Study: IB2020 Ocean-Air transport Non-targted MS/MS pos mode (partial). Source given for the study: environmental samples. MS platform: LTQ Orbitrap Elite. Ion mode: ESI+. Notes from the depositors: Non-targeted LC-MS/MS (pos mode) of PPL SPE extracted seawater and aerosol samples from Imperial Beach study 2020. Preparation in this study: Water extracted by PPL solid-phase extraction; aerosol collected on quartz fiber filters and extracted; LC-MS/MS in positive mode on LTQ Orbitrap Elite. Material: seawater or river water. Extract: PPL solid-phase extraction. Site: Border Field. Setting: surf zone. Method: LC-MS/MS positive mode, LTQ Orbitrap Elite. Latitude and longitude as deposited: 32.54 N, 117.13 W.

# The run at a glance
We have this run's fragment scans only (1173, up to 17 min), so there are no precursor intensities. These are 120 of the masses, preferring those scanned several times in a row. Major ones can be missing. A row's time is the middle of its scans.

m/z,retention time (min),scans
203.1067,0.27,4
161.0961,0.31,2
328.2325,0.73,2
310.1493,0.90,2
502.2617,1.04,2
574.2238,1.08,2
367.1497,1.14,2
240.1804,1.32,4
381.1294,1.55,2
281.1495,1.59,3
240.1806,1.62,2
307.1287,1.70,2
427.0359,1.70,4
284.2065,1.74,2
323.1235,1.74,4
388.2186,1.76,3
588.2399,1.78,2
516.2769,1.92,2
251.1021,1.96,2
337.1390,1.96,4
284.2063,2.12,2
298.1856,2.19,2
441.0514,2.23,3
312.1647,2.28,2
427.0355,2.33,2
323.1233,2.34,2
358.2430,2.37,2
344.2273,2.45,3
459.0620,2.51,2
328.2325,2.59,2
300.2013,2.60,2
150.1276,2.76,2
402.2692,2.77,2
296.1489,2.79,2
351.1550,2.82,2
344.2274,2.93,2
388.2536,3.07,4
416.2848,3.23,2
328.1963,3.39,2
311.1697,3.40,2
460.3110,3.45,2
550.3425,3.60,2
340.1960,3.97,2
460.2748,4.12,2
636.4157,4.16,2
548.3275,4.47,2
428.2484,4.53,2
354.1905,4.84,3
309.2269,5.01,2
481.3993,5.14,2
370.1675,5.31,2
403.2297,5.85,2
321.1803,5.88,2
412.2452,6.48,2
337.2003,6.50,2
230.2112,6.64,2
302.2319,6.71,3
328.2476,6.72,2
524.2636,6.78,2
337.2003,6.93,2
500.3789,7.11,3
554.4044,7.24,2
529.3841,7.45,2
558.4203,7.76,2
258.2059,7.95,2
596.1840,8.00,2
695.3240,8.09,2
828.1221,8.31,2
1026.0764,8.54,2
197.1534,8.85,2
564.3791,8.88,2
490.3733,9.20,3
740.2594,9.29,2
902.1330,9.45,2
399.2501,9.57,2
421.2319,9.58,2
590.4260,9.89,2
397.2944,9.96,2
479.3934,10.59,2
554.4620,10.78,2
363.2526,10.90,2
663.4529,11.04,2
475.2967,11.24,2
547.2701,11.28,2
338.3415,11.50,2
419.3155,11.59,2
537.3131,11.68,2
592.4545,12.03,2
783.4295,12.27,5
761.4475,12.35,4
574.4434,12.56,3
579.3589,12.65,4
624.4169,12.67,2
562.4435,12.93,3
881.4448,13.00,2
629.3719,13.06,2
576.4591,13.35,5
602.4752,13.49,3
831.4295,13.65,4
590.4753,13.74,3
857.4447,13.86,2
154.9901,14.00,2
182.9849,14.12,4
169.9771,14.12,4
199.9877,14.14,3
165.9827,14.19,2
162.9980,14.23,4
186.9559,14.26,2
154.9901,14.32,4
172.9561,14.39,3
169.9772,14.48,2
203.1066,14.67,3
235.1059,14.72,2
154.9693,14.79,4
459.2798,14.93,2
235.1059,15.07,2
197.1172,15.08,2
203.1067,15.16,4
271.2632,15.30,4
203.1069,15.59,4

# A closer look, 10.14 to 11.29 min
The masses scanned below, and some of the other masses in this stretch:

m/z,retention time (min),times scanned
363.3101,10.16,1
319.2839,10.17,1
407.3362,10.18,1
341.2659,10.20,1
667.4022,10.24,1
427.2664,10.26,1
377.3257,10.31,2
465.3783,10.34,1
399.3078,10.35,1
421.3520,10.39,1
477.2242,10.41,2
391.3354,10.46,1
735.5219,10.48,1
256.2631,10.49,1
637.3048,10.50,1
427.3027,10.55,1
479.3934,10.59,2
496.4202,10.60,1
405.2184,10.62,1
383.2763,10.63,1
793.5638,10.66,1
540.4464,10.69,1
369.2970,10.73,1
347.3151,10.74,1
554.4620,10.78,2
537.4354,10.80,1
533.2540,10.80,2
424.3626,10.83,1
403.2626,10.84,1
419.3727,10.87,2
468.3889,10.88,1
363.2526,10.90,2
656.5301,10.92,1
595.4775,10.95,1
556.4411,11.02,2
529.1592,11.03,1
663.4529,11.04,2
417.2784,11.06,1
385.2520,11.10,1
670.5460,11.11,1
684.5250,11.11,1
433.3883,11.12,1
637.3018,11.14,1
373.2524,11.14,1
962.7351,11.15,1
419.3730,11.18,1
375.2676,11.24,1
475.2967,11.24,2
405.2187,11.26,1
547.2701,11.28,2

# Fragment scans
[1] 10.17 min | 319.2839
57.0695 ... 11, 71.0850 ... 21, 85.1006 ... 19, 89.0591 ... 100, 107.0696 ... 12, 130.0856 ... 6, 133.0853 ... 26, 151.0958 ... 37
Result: Level 2: Triethylene Glycol Monododecyl Ether | C18H38O4 | [M+H]+ | CCCCCCCCCCCCOCCOCCOCCO Branching and double-bond position are not determined by this spectrum.
Assigned peaks:
  151.0958 C6H15O4+ (C12H24 lost)
  107.0696 C4H11O3+
  85.1006 C6H13+
  71.0850 C5H11+
  57.0695 C4H9+

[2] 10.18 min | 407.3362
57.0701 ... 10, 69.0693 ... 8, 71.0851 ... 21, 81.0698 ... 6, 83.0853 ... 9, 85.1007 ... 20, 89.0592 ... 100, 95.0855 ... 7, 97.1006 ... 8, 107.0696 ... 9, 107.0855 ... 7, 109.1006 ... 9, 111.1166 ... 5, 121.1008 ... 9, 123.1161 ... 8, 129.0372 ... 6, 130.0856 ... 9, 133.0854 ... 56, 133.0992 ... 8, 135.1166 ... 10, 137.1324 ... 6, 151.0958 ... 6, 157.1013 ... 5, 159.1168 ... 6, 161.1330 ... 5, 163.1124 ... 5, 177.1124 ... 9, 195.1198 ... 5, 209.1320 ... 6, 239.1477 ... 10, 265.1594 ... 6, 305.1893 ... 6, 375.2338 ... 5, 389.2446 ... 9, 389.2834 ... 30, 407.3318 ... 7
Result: Tentatively Laureth-5, CCCCCCCCCCCCOCCOCCOCCOCCOCCO or a related isomer (C22H46O6, [M+H]+). Likely class: Organooxygen compounds.
Assigned peaks:
  407.3318 C22H47O6+ precursor
  239.1477 C10H23O6+ (C12H24 lost)
  159.1168 C12H15+
  157.1013 C12H13+
  151.0958 C6H15O4+
  137.1324 C10H17+
  135.1166 C10H15+
  123.1161 C9H15+
  121.1008 C9H13+
  111.1166 C8H15+
  109.1006 C8H13+
  107.0855 C8H11+
  107.0696 C4H11O3+
  97.1006 C7H13+
  95.0855 C7H11+
  85.1007 C6H13+
  83.0853 C6H11+
  81.0698 C6H9+
  71.0851 C5H11+
  69.0693 C5H9+
  57.0701 C4H9+
Possible structures for C22H46O6 [M+H]+ (probability):
  Laureth-5, CCCCCCCCCCCCOCCOCCOCCOCCOCCO: 0.36
  CCCCCCCCC(C)CCOCCOCCOCCOCCOCCO: 0.06
  something else: 0.58

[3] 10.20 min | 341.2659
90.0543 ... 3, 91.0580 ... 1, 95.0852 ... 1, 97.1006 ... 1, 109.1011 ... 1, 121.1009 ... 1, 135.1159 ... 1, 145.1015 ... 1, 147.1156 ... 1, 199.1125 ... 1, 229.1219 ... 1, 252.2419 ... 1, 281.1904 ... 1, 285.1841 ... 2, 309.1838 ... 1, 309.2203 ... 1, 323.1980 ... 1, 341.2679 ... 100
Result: Elutes with scan 1, and the two masses fit one molecule, C18H38O4, as [M+H]+ there and [M+Na]+ here. From this scan alone: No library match. No formula scored well. Low-mass fragments fit 135.1159 C10H15+, 121.1009 C9H13+, 109.1011 C8H13+, 97.1006 C7H13+, 95.0852 C7H11+, 90.0543 C3H8NO2+.

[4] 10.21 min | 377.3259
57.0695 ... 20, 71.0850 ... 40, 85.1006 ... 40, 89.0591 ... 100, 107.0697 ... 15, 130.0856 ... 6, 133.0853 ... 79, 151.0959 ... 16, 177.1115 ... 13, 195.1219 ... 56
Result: Tentatively 2-[2-[2-(2-tridecoxyethoxy)ethoxy]ethoxy]ethanol, CCCCCCCCCCCCCOCCOCCOCCOCCO or a related isomer (C21H44O5, [M+H]+). Likely class: Organooxygen compounds.
Assigned peaks:
  195.1219 C8H19O5+ (C13H26 lost)
  151.0959 C6H15O4+
  107.0697 C4H11O3+
  85.1006 C6H13+
  71.0850 C5H11+
  57.0695 C4H9+

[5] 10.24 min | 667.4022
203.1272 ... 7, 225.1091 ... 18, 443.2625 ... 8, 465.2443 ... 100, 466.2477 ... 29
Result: Ion C34H60NaO11+, likely [M+Na]+ of C34H60O11; structure open.
Assigned peaks:
  465.2443 C23H38NaO8+
  443.2625 C23H39O8+
  225.1091 C10H18NaO4+
  203.1272 C10H19O4+

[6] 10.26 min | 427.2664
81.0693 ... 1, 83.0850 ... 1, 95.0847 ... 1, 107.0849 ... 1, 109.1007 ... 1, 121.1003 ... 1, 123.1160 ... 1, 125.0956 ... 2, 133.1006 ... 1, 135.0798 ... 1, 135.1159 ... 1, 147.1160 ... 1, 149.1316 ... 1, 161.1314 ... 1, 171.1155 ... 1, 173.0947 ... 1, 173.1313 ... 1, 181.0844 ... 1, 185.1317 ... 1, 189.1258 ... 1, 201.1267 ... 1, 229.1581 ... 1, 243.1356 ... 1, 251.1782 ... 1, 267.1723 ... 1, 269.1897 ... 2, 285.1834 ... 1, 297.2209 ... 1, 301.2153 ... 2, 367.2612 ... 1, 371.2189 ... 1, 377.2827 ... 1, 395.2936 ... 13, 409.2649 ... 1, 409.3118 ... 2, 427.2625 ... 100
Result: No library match. No formula scored well. Low-mass fragments fit 161.1314 C12H17+, 149.1316 C11H17+, 147.1160 C11H15+, 135.1159 C10H15+, 135.0798 C9H11O+, 133.1006 C10H13+, 125.0956 C8H13O+, 123.1160 C9H15+, 121.1003 C9H13+, 109.1007 C8H13+, 107.0849 C8H11+, 95.0847 C7H11+, 81.0693 C6H9+.

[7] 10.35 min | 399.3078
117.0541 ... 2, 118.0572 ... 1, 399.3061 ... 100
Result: Elutes with scan 4, and the two masses fit one molecule, C21H44O5, as [M+H]+ there and [M+Na]+ here. Tentatively 2-[2-[2-(2-tridecoxyethoxy)ethoxy]ethoxy]ethanol, CCCCCCCCCCCCCOCCOCCOCCOCCO or a related isomer (C21H44O5, [M+Na]+). Likely class: Organooxygen compounds. Another ion of the same compound would help confirm this.
Assigned peaks:
  399.3061 C21H44NaO5+ precursor
  117.0541 C5H9O3+

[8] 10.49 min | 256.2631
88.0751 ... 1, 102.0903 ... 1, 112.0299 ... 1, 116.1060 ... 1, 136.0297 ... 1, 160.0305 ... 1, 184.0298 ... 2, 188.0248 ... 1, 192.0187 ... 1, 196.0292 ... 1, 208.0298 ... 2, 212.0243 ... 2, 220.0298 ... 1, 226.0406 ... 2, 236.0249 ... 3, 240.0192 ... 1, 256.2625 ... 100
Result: Composition C16H34NO+; not identified further. This scan alone may not settle the call.

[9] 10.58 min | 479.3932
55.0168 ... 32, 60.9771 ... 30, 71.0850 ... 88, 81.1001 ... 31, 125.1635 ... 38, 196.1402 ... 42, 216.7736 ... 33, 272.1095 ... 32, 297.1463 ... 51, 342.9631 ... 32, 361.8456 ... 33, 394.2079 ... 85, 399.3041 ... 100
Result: Composition C26H55O7+; not identified further. This scan alone may not settle the call.

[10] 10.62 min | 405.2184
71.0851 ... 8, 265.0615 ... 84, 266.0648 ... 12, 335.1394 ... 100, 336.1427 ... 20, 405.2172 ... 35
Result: Ion C23H34O4P+, likely [M+H]+ of C23H33O4P; structure open. Likely class: Organic phosphoric acids and derivatives.
Assigned peaks:
  405.2172 C23H34O4P+ precursor
  335.1394 C18H24O4P+ (C5H10 lost)
  265.0615 C13H14O4P+ (C10H20 lost)
  71.0851 C5H11+
Possible structures for C23H33O4P [M+H]+ (probability):
  CCC(C)(C)c1ccc(OP(=O)(OC)Oc2ccc(C(C)(C)CC)cc2)cc1 (in silico): 0.17
  something else: 0.83

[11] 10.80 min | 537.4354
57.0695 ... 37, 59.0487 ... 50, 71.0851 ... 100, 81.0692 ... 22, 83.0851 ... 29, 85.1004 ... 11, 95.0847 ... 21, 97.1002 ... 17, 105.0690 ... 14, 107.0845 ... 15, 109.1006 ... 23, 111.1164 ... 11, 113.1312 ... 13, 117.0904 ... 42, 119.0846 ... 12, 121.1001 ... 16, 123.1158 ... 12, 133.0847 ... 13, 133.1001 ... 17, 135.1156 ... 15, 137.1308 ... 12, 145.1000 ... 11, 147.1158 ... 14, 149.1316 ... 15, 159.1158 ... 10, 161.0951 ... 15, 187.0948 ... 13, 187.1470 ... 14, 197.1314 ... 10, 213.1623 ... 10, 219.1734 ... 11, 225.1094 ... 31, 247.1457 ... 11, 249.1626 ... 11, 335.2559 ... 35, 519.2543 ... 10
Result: Ion C29H61O8+, likely [M+H]+ of C29H60O8; structure open. Likely class: Organooxygen compounds. This scan alone may not settle the call.
Assigned peaks:
  219.1734 C15H23O+
  213.1623 C16H21+
  197.1314 C15H17+
  187.1470 C14H19+
  187.0948 C9H15O4+
  161.0951 C11H13O+
  159.1158 C12H15+
  149.1316 C11H17+
  147.1158 C11H15+
  145.1000 C11H13+
  135.1156 C10H15+
  133.1001 C10H13+
  123.1158 C9H15+
  121.1001 C9H13+
  119.0846 C9H11+
  117.0904 C6H13O2+
  113.1312 C8H17+
  111.1164 C8H15+
  109.1006 C8H13+
  107.0845 C8H11+
  105.0690 C8H9+
  97.1002 C7H13+
  95.0847 C7H11+
  85.1004 C6H13+
  83.0851 C6H11+
  81.0692 C6H9+
  71.0851 C5H11+
  59.0487 C3H7O+
  57.0695 C4H9+
Possible structures for C29H60O8 [M+H]+ (probability):
  CCCCCCCCOCC(C)OCC(C)OCC(C)OCC(C)OCC(C)OCC(C)OCC(C)O (in silico): 0.10
  something else: 0.90

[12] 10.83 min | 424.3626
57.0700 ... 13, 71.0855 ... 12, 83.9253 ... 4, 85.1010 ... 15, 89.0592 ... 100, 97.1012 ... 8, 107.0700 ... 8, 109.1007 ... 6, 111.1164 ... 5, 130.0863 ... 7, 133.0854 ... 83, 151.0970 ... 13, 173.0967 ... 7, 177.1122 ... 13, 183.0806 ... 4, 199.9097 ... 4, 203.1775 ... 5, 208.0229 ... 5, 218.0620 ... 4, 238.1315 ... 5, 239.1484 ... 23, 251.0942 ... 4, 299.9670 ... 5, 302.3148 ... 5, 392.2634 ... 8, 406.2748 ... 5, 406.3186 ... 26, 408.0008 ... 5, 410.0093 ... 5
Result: Tentatively Laureth-5, CCCCCCCCCCCCOCCOCCOCCOCCOCCO or a related isomer (C22H46O6, [M+NH4]+). Likely class: Organooxygen compounds.
Assigned peaks:
  239.1484 C10H23O6+ (C12H27N lost)
  203.1775 C15H23+
  111.1164 C8H15+
  109.1007 C8H13+
  107.0700 C4H11O3+
  97.1012 C7H13+
  85.1010 C6H13+
  71.0855 C5H11+
  57.0700 C4H9+

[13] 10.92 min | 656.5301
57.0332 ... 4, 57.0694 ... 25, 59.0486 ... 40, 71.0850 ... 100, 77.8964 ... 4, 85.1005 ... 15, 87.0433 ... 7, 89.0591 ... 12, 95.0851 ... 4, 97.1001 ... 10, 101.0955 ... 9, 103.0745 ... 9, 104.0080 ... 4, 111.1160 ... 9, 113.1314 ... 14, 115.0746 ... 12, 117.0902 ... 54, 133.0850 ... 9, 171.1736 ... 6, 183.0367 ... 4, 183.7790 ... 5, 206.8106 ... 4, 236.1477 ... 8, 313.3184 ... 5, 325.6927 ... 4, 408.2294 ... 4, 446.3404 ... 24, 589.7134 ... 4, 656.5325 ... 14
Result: Ion C34H74NO10+, likely [M+NH4]+ of C34H70O10; structure open.
Assigned peaks:
  656.5325 C34H74NO10+ precursor
  236.1477 C10H22NO5+
  171.1736 C11H23O+
  117.0902 C6H13O2+
  115.0746 C6H11O2+
  113.1314 C8H17+
  111.1160 C8H15+
  103.0745 C5H11O2+
  101.0955 C6H13O+
  97.1001 C7H13+
  95.0851 C7H11+
  87.0433 C4H7O2+
  85.1005 C6H13+
  71.0850 C5H11+
  59.0486 C3H7O+
  57.0694 C4H9+
  57.0332 C3H5O+

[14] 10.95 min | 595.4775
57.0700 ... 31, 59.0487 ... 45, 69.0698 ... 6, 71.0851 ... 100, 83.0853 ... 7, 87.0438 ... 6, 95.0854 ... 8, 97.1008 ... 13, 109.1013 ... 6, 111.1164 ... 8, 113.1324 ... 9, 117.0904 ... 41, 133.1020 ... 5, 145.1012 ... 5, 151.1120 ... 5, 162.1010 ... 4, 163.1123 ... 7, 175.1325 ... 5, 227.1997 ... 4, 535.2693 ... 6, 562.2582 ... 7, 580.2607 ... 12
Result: Ion C32H67O9+, likely [M+H]+ of C32H66O9; structure open.
Assigned peaks:
  227.1997 C14H27O2+
  175.1325 C9H19O3+
  151.1120 C10H15O+
  145.1012 C11H13+
  117.0904 C6H13O2+
  113.1324 C8H17+
  111.1164 C8H15+
  109.1013 C8H13+
  97.1008 C7H13+
  95.0854 C7H11+
  87.0438 C4H7O2+
  83.0853 C6H11+
  71.0851 C5H11+
  69.0698 C5H9+
  59.0487 C3H7O+
  57.0700 C4H9+
Possible structures for C32H66O9 [M+H]+ (probability):
  CCCCCCCCOCC(C)OCC(C)OCC(C)OCC(C)OCC(C)OCC(C)OCC(C)OCC(C)O (in silico): 0.10
  something else: 0.90

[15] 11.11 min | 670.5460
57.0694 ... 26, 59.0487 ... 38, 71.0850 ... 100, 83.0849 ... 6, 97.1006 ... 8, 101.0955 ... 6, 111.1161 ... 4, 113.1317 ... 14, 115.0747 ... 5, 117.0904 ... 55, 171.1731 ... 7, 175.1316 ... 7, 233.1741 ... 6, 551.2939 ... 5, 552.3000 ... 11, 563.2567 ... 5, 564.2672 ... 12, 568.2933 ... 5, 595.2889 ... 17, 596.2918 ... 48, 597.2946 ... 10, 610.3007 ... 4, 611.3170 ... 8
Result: Ion C35H76NO10+, likely [M+NH4]+ of C35H72O10; structure open. Likely class: Organooxygen compounds.
Assigned peaks:
  233.1741 C12H25O4+
  175.1316 C9H19O3+
  171.1731 C11H23O+
  117.0904 C6H13O2+
  115.0747 C6H11O2+
  113.1317 C8H17+
  111.1161 C8H15+
  101.0955 C6H13O+
  97.1006 C7H13+
  83.0849 C6H11+
  71.0850 C5H11+
  59.0487 C3H7O+
  57.0694 C4H9+
Possible structures for C35H72O10 [M+NH4]+ (probability):
  CCCCCCCCOCC(C)OCC(C)OCC(C)OCC(C)OCC(C)OCC(C)OCC(C)OCC(C)OCC(C)O (in silico): 0.11
  something else: 0.89

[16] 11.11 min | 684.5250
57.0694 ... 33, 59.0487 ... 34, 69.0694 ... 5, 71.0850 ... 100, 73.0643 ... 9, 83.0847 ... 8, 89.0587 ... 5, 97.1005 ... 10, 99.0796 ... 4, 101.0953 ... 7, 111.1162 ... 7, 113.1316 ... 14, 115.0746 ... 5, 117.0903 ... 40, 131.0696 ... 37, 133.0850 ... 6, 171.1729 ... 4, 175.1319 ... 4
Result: Tentative composition C35H74NO11+. Another ion of the same compound would help confirm this.
Assigned peaks:
  175.1319 C9H19O3+
  171.1729 C11H23O+
  133.0850 C6H13O3+
  131.0696 C6H11O3+
  117.0903 C6H13O2+
  115.0746 C6H11O2+
  113.1316 C8H17+
  111.1162 C8H15+
  101.0953 C6H13O+
  99.0796 C6H11O+
  97.1005 C7H13+
  89.0587 C4H9O2+
  83.0847 C6H11+
  73.0643 C4H9O+
  71.0850 C5H11+
  69.0694 C5H9+
  59.0487 C3H7O+
  57.0694 C4H9+

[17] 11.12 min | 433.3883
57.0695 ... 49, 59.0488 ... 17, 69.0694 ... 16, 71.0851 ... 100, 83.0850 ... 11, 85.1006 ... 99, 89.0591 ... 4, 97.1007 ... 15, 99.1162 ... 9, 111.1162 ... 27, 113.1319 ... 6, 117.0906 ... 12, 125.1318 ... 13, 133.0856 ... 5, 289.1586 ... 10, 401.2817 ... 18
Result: Ion C25H53O5+, likely [M+H]+ of C25H52O5; structure open.
Assigned peaks:
  125.1318 C9H17+
  117.0906 C6H13O2+
  113.1319 C8H17+
  111.1162 C8H15+
  99.1162 C7H15+
  97.1007 C7H13+
  85.1006 C6H13+
  83.0850 C6H11+
  71.0851 C5H11+
  69.0694 C5H9+
  59.0488 C3H7O+
  57.0695 C4H9+
Possible structures for C25H52O5 [M+H]+ (probability):
  CCCCCCCCCCCCCOCC(C)OCC(C)OCC(C)OCC(C)O (in silico): 0.16
  something else: 0.84

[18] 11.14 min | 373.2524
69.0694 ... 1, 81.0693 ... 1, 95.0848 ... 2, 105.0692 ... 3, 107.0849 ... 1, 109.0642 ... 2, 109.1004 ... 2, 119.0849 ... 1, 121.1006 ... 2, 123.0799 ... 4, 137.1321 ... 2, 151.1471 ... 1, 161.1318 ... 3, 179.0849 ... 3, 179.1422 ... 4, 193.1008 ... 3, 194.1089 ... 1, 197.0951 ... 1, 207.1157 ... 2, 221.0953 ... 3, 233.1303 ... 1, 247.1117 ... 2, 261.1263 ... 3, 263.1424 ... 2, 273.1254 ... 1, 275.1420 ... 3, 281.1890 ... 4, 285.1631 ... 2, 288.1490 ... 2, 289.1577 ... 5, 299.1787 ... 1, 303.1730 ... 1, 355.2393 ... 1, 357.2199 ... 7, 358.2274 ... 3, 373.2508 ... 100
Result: Composition C27H33O+; not identified further. This scan alone may not settle the call.
Assigned peaks:
  373.2508 C27H33O+ precursor
  358.2274 C26H30O+•
  357.2199 C26H29O+ (CH4 lost)
  303.1730 C22H23O+ (C5H10 lost)
  299.1787 C23H23+ (C4H10O lost)
  289.1577 C21H21O+ (C6H12 lost)
  288.1490 C21H20O+•
  285.1631 C22H21+ (C5H12O lost)
  281.1890 C20H25O+ (C7H8 lost)
  275.1420 C20H19O+ (C7H14 lost)
  273.1254 C20H17O+ (C7H16 lost)
  263.1424 C19H19O+ (C8H14 lost)
  261.1263 C19H17O+ (C8H16 lost)
  221.0953 C16H13O+ (C11H20 lost)
  207.1157 C16H15+ (C11H18O lost)
  197.0951 C14H13O+ (C13H20 lost)
  194.1089 C15H14+•
  193.1008 C15H13+ (C12H20O lost)
  179.1422 C12H19O+ (C15H14 lost)
  179.0849 C14H11+ (C13H22O lost)
  161.1318 C12H17+
  151.1471 C11H19+
  137.1321 C10H17+
  123.0799 C8H11O+
  121.1006 C9H13+
  119.0849 C9H11+
  109.1004 C8H13+
  109.0642 C7H9O+
  107.0849 C8H11+
  105.0692 C8H9+
  95.0848 C7H11+
  81.0693 C6H9+
  69.0694 C5H9+

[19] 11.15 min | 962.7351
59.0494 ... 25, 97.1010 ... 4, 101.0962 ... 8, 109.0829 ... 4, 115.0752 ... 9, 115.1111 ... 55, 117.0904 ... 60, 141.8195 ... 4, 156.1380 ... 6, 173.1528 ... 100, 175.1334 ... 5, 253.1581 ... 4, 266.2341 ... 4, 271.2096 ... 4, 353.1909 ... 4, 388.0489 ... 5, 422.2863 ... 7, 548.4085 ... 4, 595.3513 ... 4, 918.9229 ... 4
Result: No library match. No formula scored well. Low-mass fragments fit 173.1528 C10H21O2+, 156.1380 C9H18NO+, 117.0904 C6H13O2+, 115.1111 C7H15O+, 115.0752 C6H11O2+.

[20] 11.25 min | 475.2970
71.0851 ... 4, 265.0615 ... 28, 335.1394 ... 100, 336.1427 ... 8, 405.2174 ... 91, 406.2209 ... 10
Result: Tentative composition C28H44O4P+. Likely class: Organic phosphoric acids and derivatives.
Assigned peaks:
  405.2174 C23H34O4P+ (C5H10 lost)
  335.1394 C18H24O4P+ (C10H20 lost)
  265.0615 C13H14O4P+
  71.0851 C5H11+

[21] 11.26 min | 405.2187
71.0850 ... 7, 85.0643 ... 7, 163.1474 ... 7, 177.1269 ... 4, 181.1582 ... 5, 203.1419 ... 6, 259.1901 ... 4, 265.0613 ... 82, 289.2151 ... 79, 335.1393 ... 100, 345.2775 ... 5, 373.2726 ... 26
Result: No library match. Formula candidates: C23H34O4P+, score 0.76; C24H34ClO3+, score 0.12. Top candidate: [M+H]+ of C23H33O4P. Under C23H34O4P+: fragments: 335.1393 C18H24O4P+, 265.0613 C13H14O4P+, 203.1419 C14H19O+, 181.1582 C12H21O+, 177.1269 C12H17O+, 163.1474 C12H19+, 85.0643 C5H9O+, 71.0850 C5H11+.

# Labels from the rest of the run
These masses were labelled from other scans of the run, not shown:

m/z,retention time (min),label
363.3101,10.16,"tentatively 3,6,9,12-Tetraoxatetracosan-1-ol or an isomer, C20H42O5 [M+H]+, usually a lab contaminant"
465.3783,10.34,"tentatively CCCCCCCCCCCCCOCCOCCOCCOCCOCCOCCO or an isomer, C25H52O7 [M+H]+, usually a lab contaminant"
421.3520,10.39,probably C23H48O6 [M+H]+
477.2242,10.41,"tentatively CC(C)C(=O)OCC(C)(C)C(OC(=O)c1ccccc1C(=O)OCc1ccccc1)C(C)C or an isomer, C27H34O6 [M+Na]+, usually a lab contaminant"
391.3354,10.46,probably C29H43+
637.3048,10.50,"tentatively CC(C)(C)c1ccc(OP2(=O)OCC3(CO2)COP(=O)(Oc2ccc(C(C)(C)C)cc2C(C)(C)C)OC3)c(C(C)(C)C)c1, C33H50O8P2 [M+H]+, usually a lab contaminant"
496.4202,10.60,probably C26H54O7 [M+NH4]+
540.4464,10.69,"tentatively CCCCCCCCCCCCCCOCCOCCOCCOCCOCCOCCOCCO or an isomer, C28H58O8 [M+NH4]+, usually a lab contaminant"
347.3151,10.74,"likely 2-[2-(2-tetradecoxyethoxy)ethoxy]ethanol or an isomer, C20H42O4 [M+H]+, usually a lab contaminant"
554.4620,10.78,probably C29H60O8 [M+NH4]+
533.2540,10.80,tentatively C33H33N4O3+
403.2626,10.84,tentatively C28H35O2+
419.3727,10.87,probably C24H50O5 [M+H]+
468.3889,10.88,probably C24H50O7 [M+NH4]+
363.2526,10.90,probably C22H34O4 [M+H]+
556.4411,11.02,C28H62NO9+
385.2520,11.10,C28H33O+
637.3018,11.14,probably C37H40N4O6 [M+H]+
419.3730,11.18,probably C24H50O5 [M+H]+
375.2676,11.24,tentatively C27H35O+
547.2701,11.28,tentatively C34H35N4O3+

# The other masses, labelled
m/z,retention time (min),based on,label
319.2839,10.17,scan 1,"putatively Triethylene Glycol Monododecyl Ether or an isomer, C18H38O4 [M+H]+, usually a lab contaminant"
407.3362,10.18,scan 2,"tentatively Laureth-5 or an isomer, C22H46O6 [M+H]+, usually a lab contaminant"
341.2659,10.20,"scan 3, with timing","probably [M+Na]+ of the molecule that gives 319.2839 (putatively Triethylene Glycol Monododecyl Ether or an isomer), usually a lab contaminant"
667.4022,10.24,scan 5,probably C34H60O11 [M+Na]+
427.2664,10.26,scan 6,not assigned
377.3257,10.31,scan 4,"tentatively 2-[2-[2-(2-tridecoxyethoxy)ethoxy]ethoxy]ethanol or an isomer, C21H44O5 [M+H]+, usually a lab contaminant"
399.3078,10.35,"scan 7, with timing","probably [M+Na]+ of the molecule that gives 377.3257 (C21H44O5), usually a lab contaminant"
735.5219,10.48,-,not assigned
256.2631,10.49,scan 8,probably C16H34NO+
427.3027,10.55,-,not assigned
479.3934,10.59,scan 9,probably C26H55O7+
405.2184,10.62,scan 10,probably C23H33O4P [M+H]+
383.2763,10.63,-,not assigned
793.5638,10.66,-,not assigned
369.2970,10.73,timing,"probably [M+Na]+ of the molecule that gives 347.3151 (likely 2-[2-(2-tetradecoxyethoxy)ethoxy]ethanol or an isomer), usually a lab contaminant"
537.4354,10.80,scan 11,probably C29H60O8 [M+H]+
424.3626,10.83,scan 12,"tentatively Laureth-5 or an isomer, C22H46O6 [M+NH4]+, usually a lab contaminant"
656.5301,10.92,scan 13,probably C34H70O10 [M+NH4]+
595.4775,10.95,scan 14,probably C32H66O9 [M+H]+
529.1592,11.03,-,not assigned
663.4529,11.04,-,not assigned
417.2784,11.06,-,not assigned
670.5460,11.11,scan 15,probably C35H72O10 [M+NH4]+
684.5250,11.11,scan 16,tentatively C35H74NO11+
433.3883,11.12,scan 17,probably C25H52O5 [M+H]+
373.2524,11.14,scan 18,probably C27H33O+
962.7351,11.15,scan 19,not assigned
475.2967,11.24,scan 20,tentatively C28H44O4P+
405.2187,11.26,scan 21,not assigned

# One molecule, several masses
- At 10.17 min, 2 masses probably come from one molecule, putatively Triethylene Glycol Monododecyl Ether or an isomer (C18H38O4), usually a lab contaminant: 319.2839 [M+H]+ and 341.2659 [M+Na]+.
- At 10.31 min, 2 masses probably come from one molecule, tentatively 2-[2-[2-(2-tridecoxyethoxy)ethoxy]ethoxy]ethanol or an isomer (C21H44O5), usually a lab contaminant: 377.3257 [M+H]+ and 399.3078 [M+Na]+.
- At 10.74 min, 2 masses probably come from one molecule, likely 2-[2-(2-tetradecoxyethoxy)ethoxy]ethanol or an isomer (C20H42O4), usually a lab contaminant: 347.3151 [M+H]+ and 369.2970 [M+Na]+.